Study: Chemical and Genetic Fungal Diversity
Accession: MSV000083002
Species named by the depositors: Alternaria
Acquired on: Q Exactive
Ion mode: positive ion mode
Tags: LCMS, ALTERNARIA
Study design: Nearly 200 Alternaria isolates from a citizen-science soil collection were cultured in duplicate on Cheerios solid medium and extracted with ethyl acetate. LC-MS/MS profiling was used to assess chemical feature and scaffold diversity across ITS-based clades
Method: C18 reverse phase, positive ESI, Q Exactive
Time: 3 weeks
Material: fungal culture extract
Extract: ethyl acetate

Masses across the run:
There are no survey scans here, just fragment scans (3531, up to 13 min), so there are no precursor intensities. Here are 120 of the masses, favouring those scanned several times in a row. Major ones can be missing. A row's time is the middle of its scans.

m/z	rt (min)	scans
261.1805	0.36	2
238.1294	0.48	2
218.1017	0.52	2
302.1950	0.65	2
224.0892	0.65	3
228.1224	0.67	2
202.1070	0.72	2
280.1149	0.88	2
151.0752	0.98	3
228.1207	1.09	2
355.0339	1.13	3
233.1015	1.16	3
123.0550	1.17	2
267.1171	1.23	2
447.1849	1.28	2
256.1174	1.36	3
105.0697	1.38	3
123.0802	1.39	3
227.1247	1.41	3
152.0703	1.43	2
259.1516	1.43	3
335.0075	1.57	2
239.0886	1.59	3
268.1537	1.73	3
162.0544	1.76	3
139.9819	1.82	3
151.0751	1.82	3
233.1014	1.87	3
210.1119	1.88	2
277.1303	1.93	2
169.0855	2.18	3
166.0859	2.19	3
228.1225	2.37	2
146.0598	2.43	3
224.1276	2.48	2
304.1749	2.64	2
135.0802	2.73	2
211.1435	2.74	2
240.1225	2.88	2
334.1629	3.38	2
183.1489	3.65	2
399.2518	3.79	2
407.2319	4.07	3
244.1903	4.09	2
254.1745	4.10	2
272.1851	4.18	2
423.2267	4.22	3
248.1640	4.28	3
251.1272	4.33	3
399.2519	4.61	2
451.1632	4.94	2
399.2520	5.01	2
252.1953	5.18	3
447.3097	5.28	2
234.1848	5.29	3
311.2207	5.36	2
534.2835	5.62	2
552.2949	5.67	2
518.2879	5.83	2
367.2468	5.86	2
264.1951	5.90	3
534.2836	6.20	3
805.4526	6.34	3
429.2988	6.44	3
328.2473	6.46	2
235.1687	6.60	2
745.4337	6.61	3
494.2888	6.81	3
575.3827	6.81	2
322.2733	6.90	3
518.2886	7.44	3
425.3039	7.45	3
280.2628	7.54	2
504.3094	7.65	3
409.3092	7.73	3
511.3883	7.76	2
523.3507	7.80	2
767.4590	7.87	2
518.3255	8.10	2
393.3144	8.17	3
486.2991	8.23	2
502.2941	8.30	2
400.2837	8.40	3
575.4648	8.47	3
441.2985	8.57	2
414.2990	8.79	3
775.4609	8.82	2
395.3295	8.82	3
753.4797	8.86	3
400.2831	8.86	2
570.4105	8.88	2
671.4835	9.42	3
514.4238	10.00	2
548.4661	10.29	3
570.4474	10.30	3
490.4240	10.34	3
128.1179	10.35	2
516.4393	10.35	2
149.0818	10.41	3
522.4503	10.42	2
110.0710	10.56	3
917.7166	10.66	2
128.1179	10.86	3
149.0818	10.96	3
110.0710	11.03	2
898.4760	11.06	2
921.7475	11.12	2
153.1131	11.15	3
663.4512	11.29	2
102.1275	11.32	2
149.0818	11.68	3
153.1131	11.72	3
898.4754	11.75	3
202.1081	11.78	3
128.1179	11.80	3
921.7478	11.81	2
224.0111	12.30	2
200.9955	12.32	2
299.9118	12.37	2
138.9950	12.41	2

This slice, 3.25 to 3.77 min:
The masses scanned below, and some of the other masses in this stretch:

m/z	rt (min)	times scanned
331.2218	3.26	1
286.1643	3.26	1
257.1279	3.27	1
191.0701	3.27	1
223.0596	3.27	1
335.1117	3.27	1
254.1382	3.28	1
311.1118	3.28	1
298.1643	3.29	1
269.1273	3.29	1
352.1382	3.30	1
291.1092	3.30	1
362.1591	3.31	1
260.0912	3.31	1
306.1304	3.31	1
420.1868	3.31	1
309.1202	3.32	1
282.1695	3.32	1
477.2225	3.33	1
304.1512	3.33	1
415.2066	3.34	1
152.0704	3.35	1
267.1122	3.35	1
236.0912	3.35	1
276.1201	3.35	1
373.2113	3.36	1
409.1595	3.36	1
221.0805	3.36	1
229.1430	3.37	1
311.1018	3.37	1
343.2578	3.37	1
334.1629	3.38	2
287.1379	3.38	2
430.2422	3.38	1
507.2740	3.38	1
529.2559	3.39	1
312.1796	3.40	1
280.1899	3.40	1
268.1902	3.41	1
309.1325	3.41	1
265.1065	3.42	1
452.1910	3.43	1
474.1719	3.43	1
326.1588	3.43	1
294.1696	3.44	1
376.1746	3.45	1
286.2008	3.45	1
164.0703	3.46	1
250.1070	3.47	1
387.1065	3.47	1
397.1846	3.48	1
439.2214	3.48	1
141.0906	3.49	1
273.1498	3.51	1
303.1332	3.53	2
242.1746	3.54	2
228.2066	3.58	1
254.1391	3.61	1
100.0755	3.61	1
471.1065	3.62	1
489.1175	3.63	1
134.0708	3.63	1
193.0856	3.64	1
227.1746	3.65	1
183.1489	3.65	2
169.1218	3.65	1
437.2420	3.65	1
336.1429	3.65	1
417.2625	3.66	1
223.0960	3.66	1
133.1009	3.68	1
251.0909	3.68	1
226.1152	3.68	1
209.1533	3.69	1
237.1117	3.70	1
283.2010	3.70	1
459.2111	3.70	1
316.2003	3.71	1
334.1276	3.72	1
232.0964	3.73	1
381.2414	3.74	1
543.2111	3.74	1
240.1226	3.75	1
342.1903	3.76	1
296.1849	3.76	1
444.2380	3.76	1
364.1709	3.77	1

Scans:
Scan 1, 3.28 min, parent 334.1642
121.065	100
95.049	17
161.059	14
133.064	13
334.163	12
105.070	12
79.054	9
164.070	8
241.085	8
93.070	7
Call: Composition C18H24NO5+; not identified further.
Assigned peaks:
79.054 = C6H7+
93.070 = C7H9+
95.049 = C6H7O+
105.070 = C8H9+
121.065 = C8H9O+
133.064 = C9H9O+
161.059 = C10H9O2+
164.070 = C9H10NO2+
241.085 = C15H13O3+
334.163 = C18H24NO5+ precursor

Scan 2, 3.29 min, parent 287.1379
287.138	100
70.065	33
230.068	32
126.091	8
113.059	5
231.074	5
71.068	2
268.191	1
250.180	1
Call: Composition C16H19N2O3+; not identified further.
Assigned peaks:
70.065 = C4H8N+
113.059 = C6H9O2+
126.091 = C7H12NO+
230.068 = C12H10N2O3+•
287.138 = C16H19N2O3+ precursor

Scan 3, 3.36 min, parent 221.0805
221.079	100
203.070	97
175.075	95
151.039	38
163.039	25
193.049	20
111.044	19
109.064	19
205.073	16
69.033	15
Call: Level 4: C12H13O4+.
Assigned peaks:
69.033 = C4H5O+
109.064 = C7H9O+
111.044 = C6H7O2+
151.039 = C8H7O3+
163.039 = C9H7O3+
175.075 = C11H11O2+
193.049 = C10H9O4+
203.070 = C12H11O3+
221.079 = C12H13O4+ precursor

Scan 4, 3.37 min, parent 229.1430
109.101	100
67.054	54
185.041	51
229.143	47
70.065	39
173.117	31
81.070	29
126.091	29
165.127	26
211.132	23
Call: Neutral losses: H2O to 211.132, CH2O2 + H2O to 165.127. Small ions: 173.117 C9H17O3+, 165.127 C11H17O+, 109.101 C8H13+, 81.070 C6H9+, 70.065 C4H8N+, 67.054 C5H7+. Often a marker: 70.065 (proline immonium); isomers are possible. No confident formula. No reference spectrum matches.

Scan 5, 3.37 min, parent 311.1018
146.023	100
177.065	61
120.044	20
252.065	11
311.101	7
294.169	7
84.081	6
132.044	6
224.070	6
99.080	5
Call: C17H14N2O4, seen as [M+H]+. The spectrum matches Cyclopenol, CN1C(=O)c2ccccc2NC(=O)C12OC2c1cccc(O)c1 (MSI level 2). Compound class: Organoheterocyclic compounds > Benzodiazepines.
Assigned peaks:
120.044 = C7H6NO+
132.044 = C8H6NO+
177.065 = C9H9N2O2+
224.070 = C14H10NO2+
252.065 = C15H10NO3+
311.101 = C17H15N2O4+ precursor

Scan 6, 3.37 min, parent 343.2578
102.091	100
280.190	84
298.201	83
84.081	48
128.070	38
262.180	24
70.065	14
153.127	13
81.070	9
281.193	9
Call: Ion formula probably C18H35N2O4+.
Assigned peaks:
70.065 = C4H8N+
81.070 = C6H9+
84.081 = C5H10N+
102.091 = C5H12NO+
128.070 = C6H10NO2+
153.127 = C10H17O+
262.180 = C16H24NO2+
280.190 = C16H26NO3+
298.201 = C16H28NO4+

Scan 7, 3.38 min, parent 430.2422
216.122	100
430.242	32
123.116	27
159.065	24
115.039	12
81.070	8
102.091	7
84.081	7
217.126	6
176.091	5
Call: Composition C21H36NO8+; not identified further. Class: Carboxylic acids and derivatives.
Assigned peaks:
81.070 = C6H9+
84.081 = C5H10N+
102.091 = C5H12NO+
115.039 = C5H7O3+
123.116 = C9H15+
159.065 = C7H11O4+
176.091 = C7H14NO4+
216.122 = C10H18NO4+
430.242 = C21H36NO8+ precursor

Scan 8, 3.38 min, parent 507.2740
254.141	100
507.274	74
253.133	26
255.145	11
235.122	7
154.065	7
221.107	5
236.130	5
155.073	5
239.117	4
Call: Ion formula probably C32H35N4O2+.
Assigned peaks:
154.065 = C11H8N+
221.107 = C15H13N2+
235.122 = C16H15N2+
239.117 = C15H15N2O+
253.133 = C16H17N2O+
254.141 = C16H18N2O+•
507.274 = C32H35N4O2+ precursor

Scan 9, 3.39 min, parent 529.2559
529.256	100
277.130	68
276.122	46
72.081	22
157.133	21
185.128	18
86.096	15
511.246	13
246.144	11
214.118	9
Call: Ion formula probably C32H34N4NaO2+. This ion alone may not settle the call.
Assigned peaks:
72.081 = C4H10N+
86.096 = C5H12N+
157.133 = C8H17N2O+
185.128 = C9H17N2O2+
214.118 = C10H15N4Na+•
246.144 = C11H19N4NaO+•
276.122 = C16H17N2NaO+•
277.130 = C16H18N2NaO+
511.246 = C32H32N4NaO+
529.256 = C32H34N4NaO2+ precursor

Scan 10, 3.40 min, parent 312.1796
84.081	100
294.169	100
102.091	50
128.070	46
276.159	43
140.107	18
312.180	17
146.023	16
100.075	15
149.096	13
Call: Composition C16H26NO5+; not identified further.
Assigned peaks:
84.081 = C5H10N+
100.075 = C5H10NO+
102.091 = C5H12NO+
128.070 = C6H10NO2+
140.107 = C8H14NO+
149.096 = C10H13O+
276.159 = C16H22NO3+
294.169 = C16H24NO4+
312.180 = C16H26NO5+ precursor

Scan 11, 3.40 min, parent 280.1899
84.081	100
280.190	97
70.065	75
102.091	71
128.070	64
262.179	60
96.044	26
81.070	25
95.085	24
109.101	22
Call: Composition C16H26NO3+; not identified further. Class: Pyrrolidines.
Assigned peaks:
70.065 = C4H8N+
81.070 = C6H9+
84.081 = C5H10N+
95.085 = C7H11+
96.044 = C5H6NO+
102.091 = C5H12NO+
109.101 = C8H13+
128.070 = C6H10NO2+
262.179 = C16H24NO2+
280.190 = C16H26NO3+ precursor

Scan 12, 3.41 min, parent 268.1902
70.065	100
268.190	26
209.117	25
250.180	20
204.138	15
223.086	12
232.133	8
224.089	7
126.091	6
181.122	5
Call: Composition C15H26NO3+; not identified further.
Assigned peaks:
70.065 = C4H8N+
126.091 = C7H12NO+
181.122 = C11H17O2+
204.138 = C13H18NO+
209.117 = C12H17O3+
250.180 = C15H24NO2+
268.190 = C15H26NO3+ precursor

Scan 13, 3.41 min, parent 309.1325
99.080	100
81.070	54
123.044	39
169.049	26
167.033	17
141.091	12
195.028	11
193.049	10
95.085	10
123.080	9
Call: [M+H]+ of C16H20O6; best candidate, uncertain: 11-Hydroxycurvularin, CC1CCCC(O)CC(=O)c2c(O)cc(O)cc2CC(=O)O1.
Assigned peaks:
81.070 = C6H9+
95.085 = C7H11+
99.080 = C6H11O+
123.044 = C7H7O2+
123.080 = C8H11O+
141.091 = C8H13O2+
167.033 = C8H7O4+
169.049 = C8H9O4+
193.049 = C10H9O4+
195.028 = C9H7O5+
Chance of each structure for C16H20O6 [M+H]+:
11-Hydroxycurvularin, CC1CCCC(O)CC(=O)c2c(O)cc(O)cc2CC(=O)O1 (68%)
Curvulone C, CC1CCCC(CC(=O)c2c(O)cc(O)cc2CC(=O)O)O1 (9%)
Sumalactone D, CC(O)C1CCCCC(=O)c2c(O)cc(O)cc2CC(=O)O1 (4%)
something else (19%)

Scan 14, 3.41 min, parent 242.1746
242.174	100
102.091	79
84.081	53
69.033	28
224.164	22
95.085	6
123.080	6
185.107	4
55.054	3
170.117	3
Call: Ion C13H24NO3+, likely [M+H]+ of C13H23NO3; structure open. Class: Pyrrolidines.
Assigned peaks:
55.054 = C4H7+
69.033 = C4H5O+
84.081 = C5H10N+
95.085 = C7H11+
102.091 = C5H12NO+
123.080 = C8H11O+
224.164 = C13H22NO2+
242.174 = C13H24NO3+ precursor

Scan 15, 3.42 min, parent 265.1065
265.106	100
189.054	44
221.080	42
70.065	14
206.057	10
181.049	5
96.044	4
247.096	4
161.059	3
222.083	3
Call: Small ions: 96.044 C5H6NO+, 70.065 C4H8N+. Often a marker: 70.065 (proline immonium); isomers are possible. No confident formula. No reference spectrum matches.

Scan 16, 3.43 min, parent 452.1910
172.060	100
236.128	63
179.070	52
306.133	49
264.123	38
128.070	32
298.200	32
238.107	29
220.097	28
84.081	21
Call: Ion formula probably C22H30NO9+. This ion alone may not settle the call.
Assigned peaks:
84.081 = C5H10N+
128.070 = C6H10NO2+
172.060 = C7H10NO4+
179.070 = C10H11O3+
220.097 = C12H14NO3+
236.128 = C13H18NO3+
238.107 = C12H16NO4+
264.123 = C14H18NO4+
306.133 = C16H20NO5+

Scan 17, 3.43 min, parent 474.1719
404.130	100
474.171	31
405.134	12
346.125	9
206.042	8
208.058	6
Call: No confident formula. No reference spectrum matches.

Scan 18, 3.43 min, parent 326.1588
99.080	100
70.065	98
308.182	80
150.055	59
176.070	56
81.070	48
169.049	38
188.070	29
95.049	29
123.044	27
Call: Composition C16H24NO6+; not identified further.
Assigned peaks:
81.070 = C6H9+
95.049 = C6H7O+
99.080 = C6H11O+
123.044 = C7H7O2+
150.055 = C8H8NO2+
169.049 = C8H9O4+
176.070 = C10H10NO2+

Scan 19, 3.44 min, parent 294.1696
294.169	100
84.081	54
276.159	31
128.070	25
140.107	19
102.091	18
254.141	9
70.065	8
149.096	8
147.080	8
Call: Composition C16H24NO4+; not identified further.
Assigned peaks:
70.065 = C4H8N+
84.081 = C5H10N+
102.091 = C5H12NO+
128.070 = C6H10NO2+
140.107 = C8H14NO+
147.080 = C10H11O+
149.096 = C10H13O+
276.159 = C16H22NO3+
294.169 = C16H24NO4+ precursor

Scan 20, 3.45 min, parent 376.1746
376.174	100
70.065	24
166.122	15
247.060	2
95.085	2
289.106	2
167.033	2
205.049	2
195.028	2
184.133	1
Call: Composition C20H26NO6+; not identified further.
Assigned peaks:
70.065 = C4H8N+
95.085 = C7H11+
166.122 = C10H16NO+
167.033 = C8H7O4+
184.133 = C10H18NO2+
195.028 = C9H7O5+
205.049 = C11H9O4+
247.060 = C13H11O5+
289.106 = C16H17O5+
376.174 = C20H26NO6+ precursor

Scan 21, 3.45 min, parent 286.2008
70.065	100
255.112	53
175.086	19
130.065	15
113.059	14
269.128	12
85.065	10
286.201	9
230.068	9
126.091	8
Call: Composition C15H28NO4+; not identified further.
Assigned peaks:
70.065 = C4H8N+
85.065 = C5H9O+
113.059 = C6H9O2+
126.091 = C7H12NO+
130.065 = C9H8N+
286.201 = C15H28NO4+ precursor

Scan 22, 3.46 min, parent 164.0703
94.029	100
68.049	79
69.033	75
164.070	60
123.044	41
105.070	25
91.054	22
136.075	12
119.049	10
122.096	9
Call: Composition C9H10NO2+; not identified further.
Assigned peaks:
68.049 = C4H6N+
69.033 = C4H5O+
91.054 = C7H7+
94.029 = C5H4NO+
105.070 = C8H9+
119.049 = C8H7O+
123.044 = C7H7O2+
136.075 = C8H10NO+
164.070 = C9H10NO2+ precursor

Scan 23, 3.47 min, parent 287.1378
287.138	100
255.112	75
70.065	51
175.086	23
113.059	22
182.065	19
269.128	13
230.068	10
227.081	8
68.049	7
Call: Ion C16H19N2O3+, likely [M+H]+ of C16H18N2O3; structure open.
Assigned peaks:
68.049 = C4H6N+
70.065 = C4H8N+
113.059 = C6H9O2+
175.086 = C10H11N2O+
227.081 = C13H11N2O2+
230.068 = C12H10N2O3+•
255.112 = C15H15N2O2+
269.128 = C16H17N2O2+
287.138 = C16H19N2O3+ precursor
Chance of each structure for C16H18N2O3 [M+H]+:
CCC(C)C1(OC)NC(=O)c2c1[nH]c1ccccc1c2=O (in silico) (7%)
COC1(C(C)C)NC(=O)c2c1n(C)c1ccccc1c2=O (in silico) (4%)
Quinolactacin C, CCC(C)C1(O)NC(=O)c2c1n(C)c1ccccc1c2=O (4%)
something else (85%)

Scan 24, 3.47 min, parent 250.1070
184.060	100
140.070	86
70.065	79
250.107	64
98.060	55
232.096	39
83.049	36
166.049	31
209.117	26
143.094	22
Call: Ion C13H16NO4+, likely [M+H]+ of C13H15NO4; structure open.
Assigned peaks:
70.065 = C4H8N+
83.049 = C5H7O+
98.060 = C5H8NO+
140.070 = C7H10NO2+
166.049 = C8H8NO3+
184.060 = C8H10NO4+
232.096 = C13H14NO3+
250.107 = C13H16NO4+ precursor

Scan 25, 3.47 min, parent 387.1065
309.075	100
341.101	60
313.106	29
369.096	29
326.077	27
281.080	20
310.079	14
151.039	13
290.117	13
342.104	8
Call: Ion C20H19O8+, likely [M+H]+ of C20H18O8; structure open.
Assigned peaks:
151.039 = C8H7O3+
281.080 = C17H13O4+
309.075 = C18H13O5+
313.106 = C18H17O5+
326.077 = C18H14O6+•
341.101 = C19H17O6+
369.096 = C20H17O7+

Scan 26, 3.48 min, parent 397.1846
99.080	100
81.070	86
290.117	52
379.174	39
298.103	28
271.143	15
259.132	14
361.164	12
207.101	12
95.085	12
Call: Ion C20H29O8+, likely [M+H]+ of C20H28O8; structure open.
Assigned peaks:
81.070 = C6H9+
95.085 = C7H11+
99.080 = C6H11O+
207.101 = C12H15O3+
259.132 = C16H19O3+
361.164 = C20H25O6+
379.174 = C20H27O7+

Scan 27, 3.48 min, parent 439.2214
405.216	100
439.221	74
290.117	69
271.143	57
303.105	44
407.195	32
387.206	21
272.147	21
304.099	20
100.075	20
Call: Ion formula probably C25H31N2O5+.

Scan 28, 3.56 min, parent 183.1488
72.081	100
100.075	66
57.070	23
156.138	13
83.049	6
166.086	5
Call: Composition C10H19N2O+; not identified further.
Assigned peaks:
57.070 = C4H9+
72.081 = C4H10N+
83.049 = C5H7O+
100.075 = C5H10NO+
156.138 = C9H18NO+

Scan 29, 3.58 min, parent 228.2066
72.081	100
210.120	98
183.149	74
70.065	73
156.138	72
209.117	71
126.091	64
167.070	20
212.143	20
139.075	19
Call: Composition C12H26N3O+; not identified further. A better scan would help confirm this.
Assigned peaks:
70.065 = C4H8N+
72.081 = C4H10N+
126.091 = C7H12NO+
156.138 = C9H18NO+
183.149 = C10H19N2O+

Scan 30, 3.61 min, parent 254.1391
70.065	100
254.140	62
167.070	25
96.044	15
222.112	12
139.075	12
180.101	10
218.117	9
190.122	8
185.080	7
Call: Neutral losses: CH4O to 222.112. Small ions: 167.070 C9H11O3+, 139.075 C8H11O2+, 96.044 C5H6NO+, 70.065 C4H8N+. Often a marker: 70.065 (proline immonium); isomers are possible. No confident formula. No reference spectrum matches. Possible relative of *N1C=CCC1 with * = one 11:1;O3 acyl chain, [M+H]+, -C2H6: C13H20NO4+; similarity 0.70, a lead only.

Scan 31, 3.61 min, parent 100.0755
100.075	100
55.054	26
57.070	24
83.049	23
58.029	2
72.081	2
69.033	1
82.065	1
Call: Composition C5H10NO+; not identified further.
Assigned peaks:
55.054 = C4H7+
57.070 = C4H9+
58.029 = C2H4NO+
69.033 = C4H5O+
72.081 = C4H10N+
83.049 = C5H7O+
100.075 = C5H10NO+ precursor

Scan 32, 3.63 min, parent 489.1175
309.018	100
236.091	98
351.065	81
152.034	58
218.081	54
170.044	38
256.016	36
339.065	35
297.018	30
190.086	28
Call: Reads as calcium adduct ion (CaC15H31NO12S+).

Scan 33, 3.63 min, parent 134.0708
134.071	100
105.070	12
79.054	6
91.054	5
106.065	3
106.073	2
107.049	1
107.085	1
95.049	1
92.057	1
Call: Ion C7H8N3+, likely [M+H]+ of C7H7N3; structure open.

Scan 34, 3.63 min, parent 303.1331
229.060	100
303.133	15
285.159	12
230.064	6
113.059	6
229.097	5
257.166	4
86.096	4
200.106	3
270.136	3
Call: Ion formula probably C16H19N2O4+.
Assigned peaks:
113.059 = C6H9O2+
229.060 = C12H9N2O3+
229.097 = C13H13N2O2+
303.133 = C16H19N2O4+ precursor

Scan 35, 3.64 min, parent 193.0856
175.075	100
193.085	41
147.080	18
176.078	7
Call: Ion C11H13O3+, likely [M+H]+ of C11H12O3; structure open.
Assigned peaks:
147.080 = C10H11O+
175.075 = C11H11O2+
193.085 = C11H13O3+ precursor
Chance of each structure for C11H12O3 [M+H]+:
5-Methylmellein, Cc1ccc(O)c2c1CC(C)OC2=O (13%)
8-methoxy-3-methyl-3,4-dihydro-1H-2-benzopyran-1-one, COc1cccc2c1C(=O)OC(C)C2 (13%)
8-hydroxy-3,7-dimethyl-3,4-dihydroisochromen-1-one, Cc1ccc2c(c1O)C(=O)OC(C)C2 (5%)
8-hydroxy-3,6-dimethyl-3,4-dihydroisochromen-1-one, Cc1cc(O)c2c(c1)CC(C)OC2=O (5%)
something else (64%)

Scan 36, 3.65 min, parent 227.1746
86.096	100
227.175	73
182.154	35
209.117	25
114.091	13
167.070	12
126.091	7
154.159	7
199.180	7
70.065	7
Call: Composition C12H23N2O2+; not identified further. Class: Carboxylic acids and derivatives.
Assigned peaks:
70.065 = C4H8N+
86.096 = C5H12N+
114.091 = C6H12NO+
126.091 = C7H12NO+
154.159 = C10H20N+
182.154 = C11H20NO+
199.180 = C11H23N2O+
227.175 = C12H23N2O2+ precursor
Chance of each structure:
Leucylleucine, CC(C)CC(N)C(=O)NC(CC(C)C)C(=O)O as [M+H-H2O]+ (26%)
Cyclo-(Leu-Ile), CCC(C)C1N=C(O)C(CC(C)C)N=C1O as [M+H]+ (12%)
Cyclo(L-leucyl-leucyl), CC(C)CC1NC(=O)C(CC(C)C)NC1=O as [M+H]+ (4%)
something else (58%)

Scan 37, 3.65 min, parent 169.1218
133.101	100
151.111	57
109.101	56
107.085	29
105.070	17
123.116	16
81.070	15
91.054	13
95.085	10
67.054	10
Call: Composition C10H17O2+; not identified further. Class: Lactones.
Assigned peaks:
67.054 = C5H7+
81.070 = C6H9+
91.054 = C7H7+
95.085 = C7H11+
105.070 = C8H9+
107.085 = C8H11+
109.101 = C8H13+
123.116 = C9H15+
133.101 = C10H13+
151.111 = C10H15O+

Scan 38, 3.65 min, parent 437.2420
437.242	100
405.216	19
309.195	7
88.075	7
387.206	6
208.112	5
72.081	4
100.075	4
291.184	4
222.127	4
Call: Ion formula probably C26H33N2O4+.
Assigned peaks:
72.081 = C4H10N+
88.075 = C4H10NO+
100.075 = C5H10NO+
208.112 = C15H14N+
222.127 = C16H16N+
291.184 = C20H23N2+
309.195 = C20H25N2O+
387.206 = C25H27N2O2+
405.216 = C25H29N2O3+
437.242 = C26H33N2O4+ precursor

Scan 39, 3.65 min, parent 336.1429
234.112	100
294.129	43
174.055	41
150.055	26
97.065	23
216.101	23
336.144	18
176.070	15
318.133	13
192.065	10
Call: Ion formula probably C17H22NO6+.
Assigned peaks:
97.065 = C6H9O+
150.055 = C8H8NO2+
174.055 = C10H8NO2+
176.070 = C10H10NO2+
192.065 = C10H10NO3+
216.101 = C13H14NO2+
234.112 = C13H16NO3+
318.133 = C17H20NO5+
336.144 = C17H22NO6+ precursor

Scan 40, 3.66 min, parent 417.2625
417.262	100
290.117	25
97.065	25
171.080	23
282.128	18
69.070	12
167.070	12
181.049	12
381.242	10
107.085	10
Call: Ion formula probably C25H37O5+.
Assigned peaks:
69.070 = C5H9+
97.065 = C6H9O+
107.085 = C8H11+
167.070 = C9H11O3+
171.080 = C12H11O+
181.049 = C9H9O4+
381.242 = C25H33O3+
417.262 = C25H37O5+ precursor
Chance of each structure for C25H36O5 [M+H]+:
manoalide, CC(=CCCC1=CCC(C2=CC(=O)OC2O)OC1O)CCC1=C(C)CCCC1(C)C (26%)
CCC(=O)OC1CC2C3CCC4=CC(=O)CCC4(C)C3CCC2(C)C1OC(=O)CC (3%)
CCCC(=O)OCC(=O)C1(O)CCC2C3CCC4=CC(=O)CCC4(C)C3CCC21C (3%)
something else (68%)

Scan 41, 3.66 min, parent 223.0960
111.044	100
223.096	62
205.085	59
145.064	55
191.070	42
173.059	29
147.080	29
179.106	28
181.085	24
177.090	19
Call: Composition C12H15O4+; not identified further.
Assigned peaks:
111.044 = C6H7O2+
145.064 = C10H9O+
147.080 = C10H11O+
173.059 = C11H9O2+
177.090 = C11H13O2+
179.106 = C11H15O2+
181.085 = C10H13O3+
191.070 = C11H11O3+
205.085 = C12H13O3+
223.096 = C12H15O4+ precursor

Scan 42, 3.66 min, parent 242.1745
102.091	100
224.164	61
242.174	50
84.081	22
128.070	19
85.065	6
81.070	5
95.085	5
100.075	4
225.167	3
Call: Ion C13H24NO3+, likely [M+H]+ of C13H23NO3; structure open. Class: Pyrrolidines.
Assigned peaks:
81.070 = C6H9+
84.081 = C5H10N+
85.065 = C5H9O+
95.085 = C7H11+
102.091 = C5H12NO+
128.070 = C6H10NO2+
224.164 = C13H22NO2+
242.174 = C13H24NO3+ precursor

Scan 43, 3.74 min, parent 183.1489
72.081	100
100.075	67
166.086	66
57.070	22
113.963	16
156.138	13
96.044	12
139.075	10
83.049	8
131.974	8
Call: Composition C10H19N2O+; not identified further.
Assigned peaks:
57.070 = C4H9+
72.081 = C4H10N+
83.049 = C5H7O+
96.044 = C5H6NO+
100.075 = C5H10NO+
156.138 = C9H18NO+

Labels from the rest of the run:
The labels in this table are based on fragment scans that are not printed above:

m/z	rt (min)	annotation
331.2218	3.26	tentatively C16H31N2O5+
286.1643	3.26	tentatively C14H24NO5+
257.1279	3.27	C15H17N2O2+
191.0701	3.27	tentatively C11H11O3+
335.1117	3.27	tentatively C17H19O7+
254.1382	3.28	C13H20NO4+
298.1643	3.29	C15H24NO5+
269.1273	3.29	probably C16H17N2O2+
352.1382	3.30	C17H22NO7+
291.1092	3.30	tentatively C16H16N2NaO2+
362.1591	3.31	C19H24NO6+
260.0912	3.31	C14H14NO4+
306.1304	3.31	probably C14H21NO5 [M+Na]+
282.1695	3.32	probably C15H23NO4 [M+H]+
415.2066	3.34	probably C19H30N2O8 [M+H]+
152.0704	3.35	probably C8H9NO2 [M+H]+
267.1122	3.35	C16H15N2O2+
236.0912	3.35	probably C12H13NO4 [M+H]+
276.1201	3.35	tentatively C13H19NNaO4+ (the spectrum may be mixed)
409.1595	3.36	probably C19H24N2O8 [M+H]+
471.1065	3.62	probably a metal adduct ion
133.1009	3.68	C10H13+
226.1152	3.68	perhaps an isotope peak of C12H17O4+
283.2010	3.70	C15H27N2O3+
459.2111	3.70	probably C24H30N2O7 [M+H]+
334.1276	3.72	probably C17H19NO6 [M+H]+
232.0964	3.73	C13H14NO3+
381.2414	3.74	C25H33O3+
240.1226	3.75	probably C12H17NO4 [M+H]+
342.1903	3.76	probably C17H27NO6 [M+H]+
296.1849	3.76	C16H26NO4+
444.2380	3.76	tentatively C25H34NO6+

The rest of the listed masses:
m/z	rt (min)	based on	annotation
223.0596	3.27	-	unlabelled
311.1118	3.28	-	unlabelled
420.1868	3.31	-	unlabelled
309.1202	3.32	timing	probably [M+Na]+ of the molecule that gives 287.1379 (C16H18N2O3)
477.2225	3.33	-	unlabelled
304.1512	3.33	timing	probably [M+Na]+ of the molecule that gives 282.1695 (C15H23NO4)
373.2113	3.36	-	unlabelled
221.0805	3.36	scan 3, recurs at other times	C12H13O4+ (perhaps background, or a peak's tail)
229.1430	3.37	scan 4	unlabelled
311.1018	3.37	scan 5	putatively Cyclopenol, C17H14N2O4 [M+H]+
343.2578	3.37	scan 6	tentatively C18H35N2O4+
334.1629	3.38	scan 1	C18H24NO5+
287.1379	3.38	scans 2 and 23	probably C16H18N2O3 [M+H]+
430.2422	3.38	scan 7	C21H36NO8+
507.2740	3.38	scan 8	tentatively C32H35N4O2+
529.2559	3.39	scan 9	tentatively C32H34N4NaO2+
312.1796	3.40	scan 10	C16H26NO5+
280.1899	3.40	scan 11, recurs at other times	C16H26NO3+ (perhaps background, or a peak's tail)
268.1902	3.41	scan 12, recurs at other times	C15H26NO3+ (perhaps background, or a peak's tail)
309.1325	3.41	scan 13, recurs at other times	tentatively 11-Hydroxycurvularin, C16H20O6 [M+H]+ (perhaps background, or a peak's tail)
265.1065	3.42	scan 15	unlabelled
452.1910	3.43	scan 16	tentatively C22H30NO9+
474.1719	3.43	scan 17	unlabelled
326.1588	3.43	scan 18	C16H24NO6+
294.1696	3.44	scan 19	C16H24NO4+
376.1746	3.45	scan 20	C20H26NO6+
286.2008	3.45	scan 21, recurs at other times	C15H28NO4+ (perhaps background, or a peak's tail)
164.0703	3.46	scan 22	C9H10NO2+
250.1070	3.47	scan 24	probably C13H15NO4 [M+H]+
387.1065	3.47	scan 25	probably C20H18O8 [M+H]+
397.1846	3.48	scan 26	probably C20H28O8 [M+H]+
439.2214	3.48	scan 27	tentatively C25H31N2O5+
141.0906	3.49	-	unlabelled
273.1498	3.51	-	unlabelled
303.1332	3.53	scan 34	tentatively C16H19N2O4+
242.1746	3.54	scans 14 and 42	probably C13H23NO3 [M+H]+
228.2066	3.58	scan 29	probably C12H26N3O+
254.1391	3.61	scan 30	unlabelled
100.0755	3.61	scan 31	C5H10NO+
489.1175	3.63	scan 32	probably a calcium adduct ion
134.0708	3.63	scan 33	probably C7H7N3 [M+H]+
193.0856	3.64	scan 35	probably C11H12O3 [M+H]+
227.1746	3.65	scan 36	C12H23N2O2+
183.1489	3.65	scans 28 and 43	C10H19N2O+
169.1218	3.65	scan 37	C10H17O2+
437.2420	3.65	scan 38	tentatively C26H33N2O4+
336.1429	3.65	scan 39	tentatively C17H22NO6+
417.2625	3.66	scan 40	tentatively C25H37O5+
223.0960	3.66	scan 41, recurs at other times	C12H15O4+ (perhaps background, or a peak's tail)
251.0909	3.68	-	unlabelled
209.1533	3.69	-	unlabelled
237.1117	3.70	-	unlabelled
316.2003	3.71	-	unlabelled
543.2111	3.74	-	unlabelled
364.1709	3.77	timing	probably [M+Na]+ of the molecule that gives 342.1903 (C17H27NO6)

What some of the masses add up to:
- At 3.32 min, 2 masses probably come from one molecule, C15H23NO4: 282.1695 [M+H]+ and 304.1512 [M+Na]+.
- At 3.38 min, 2 masses probably come from one molecule, C16H18N2O3: 287.1379 [M+H]+ and 309.1202 [M+Na]+.
- At 3.76 min, 2 masses probably come from one molecule, C17H27NO6: 342.1903 [M+H]+ and 364.1709 [M+Na]+.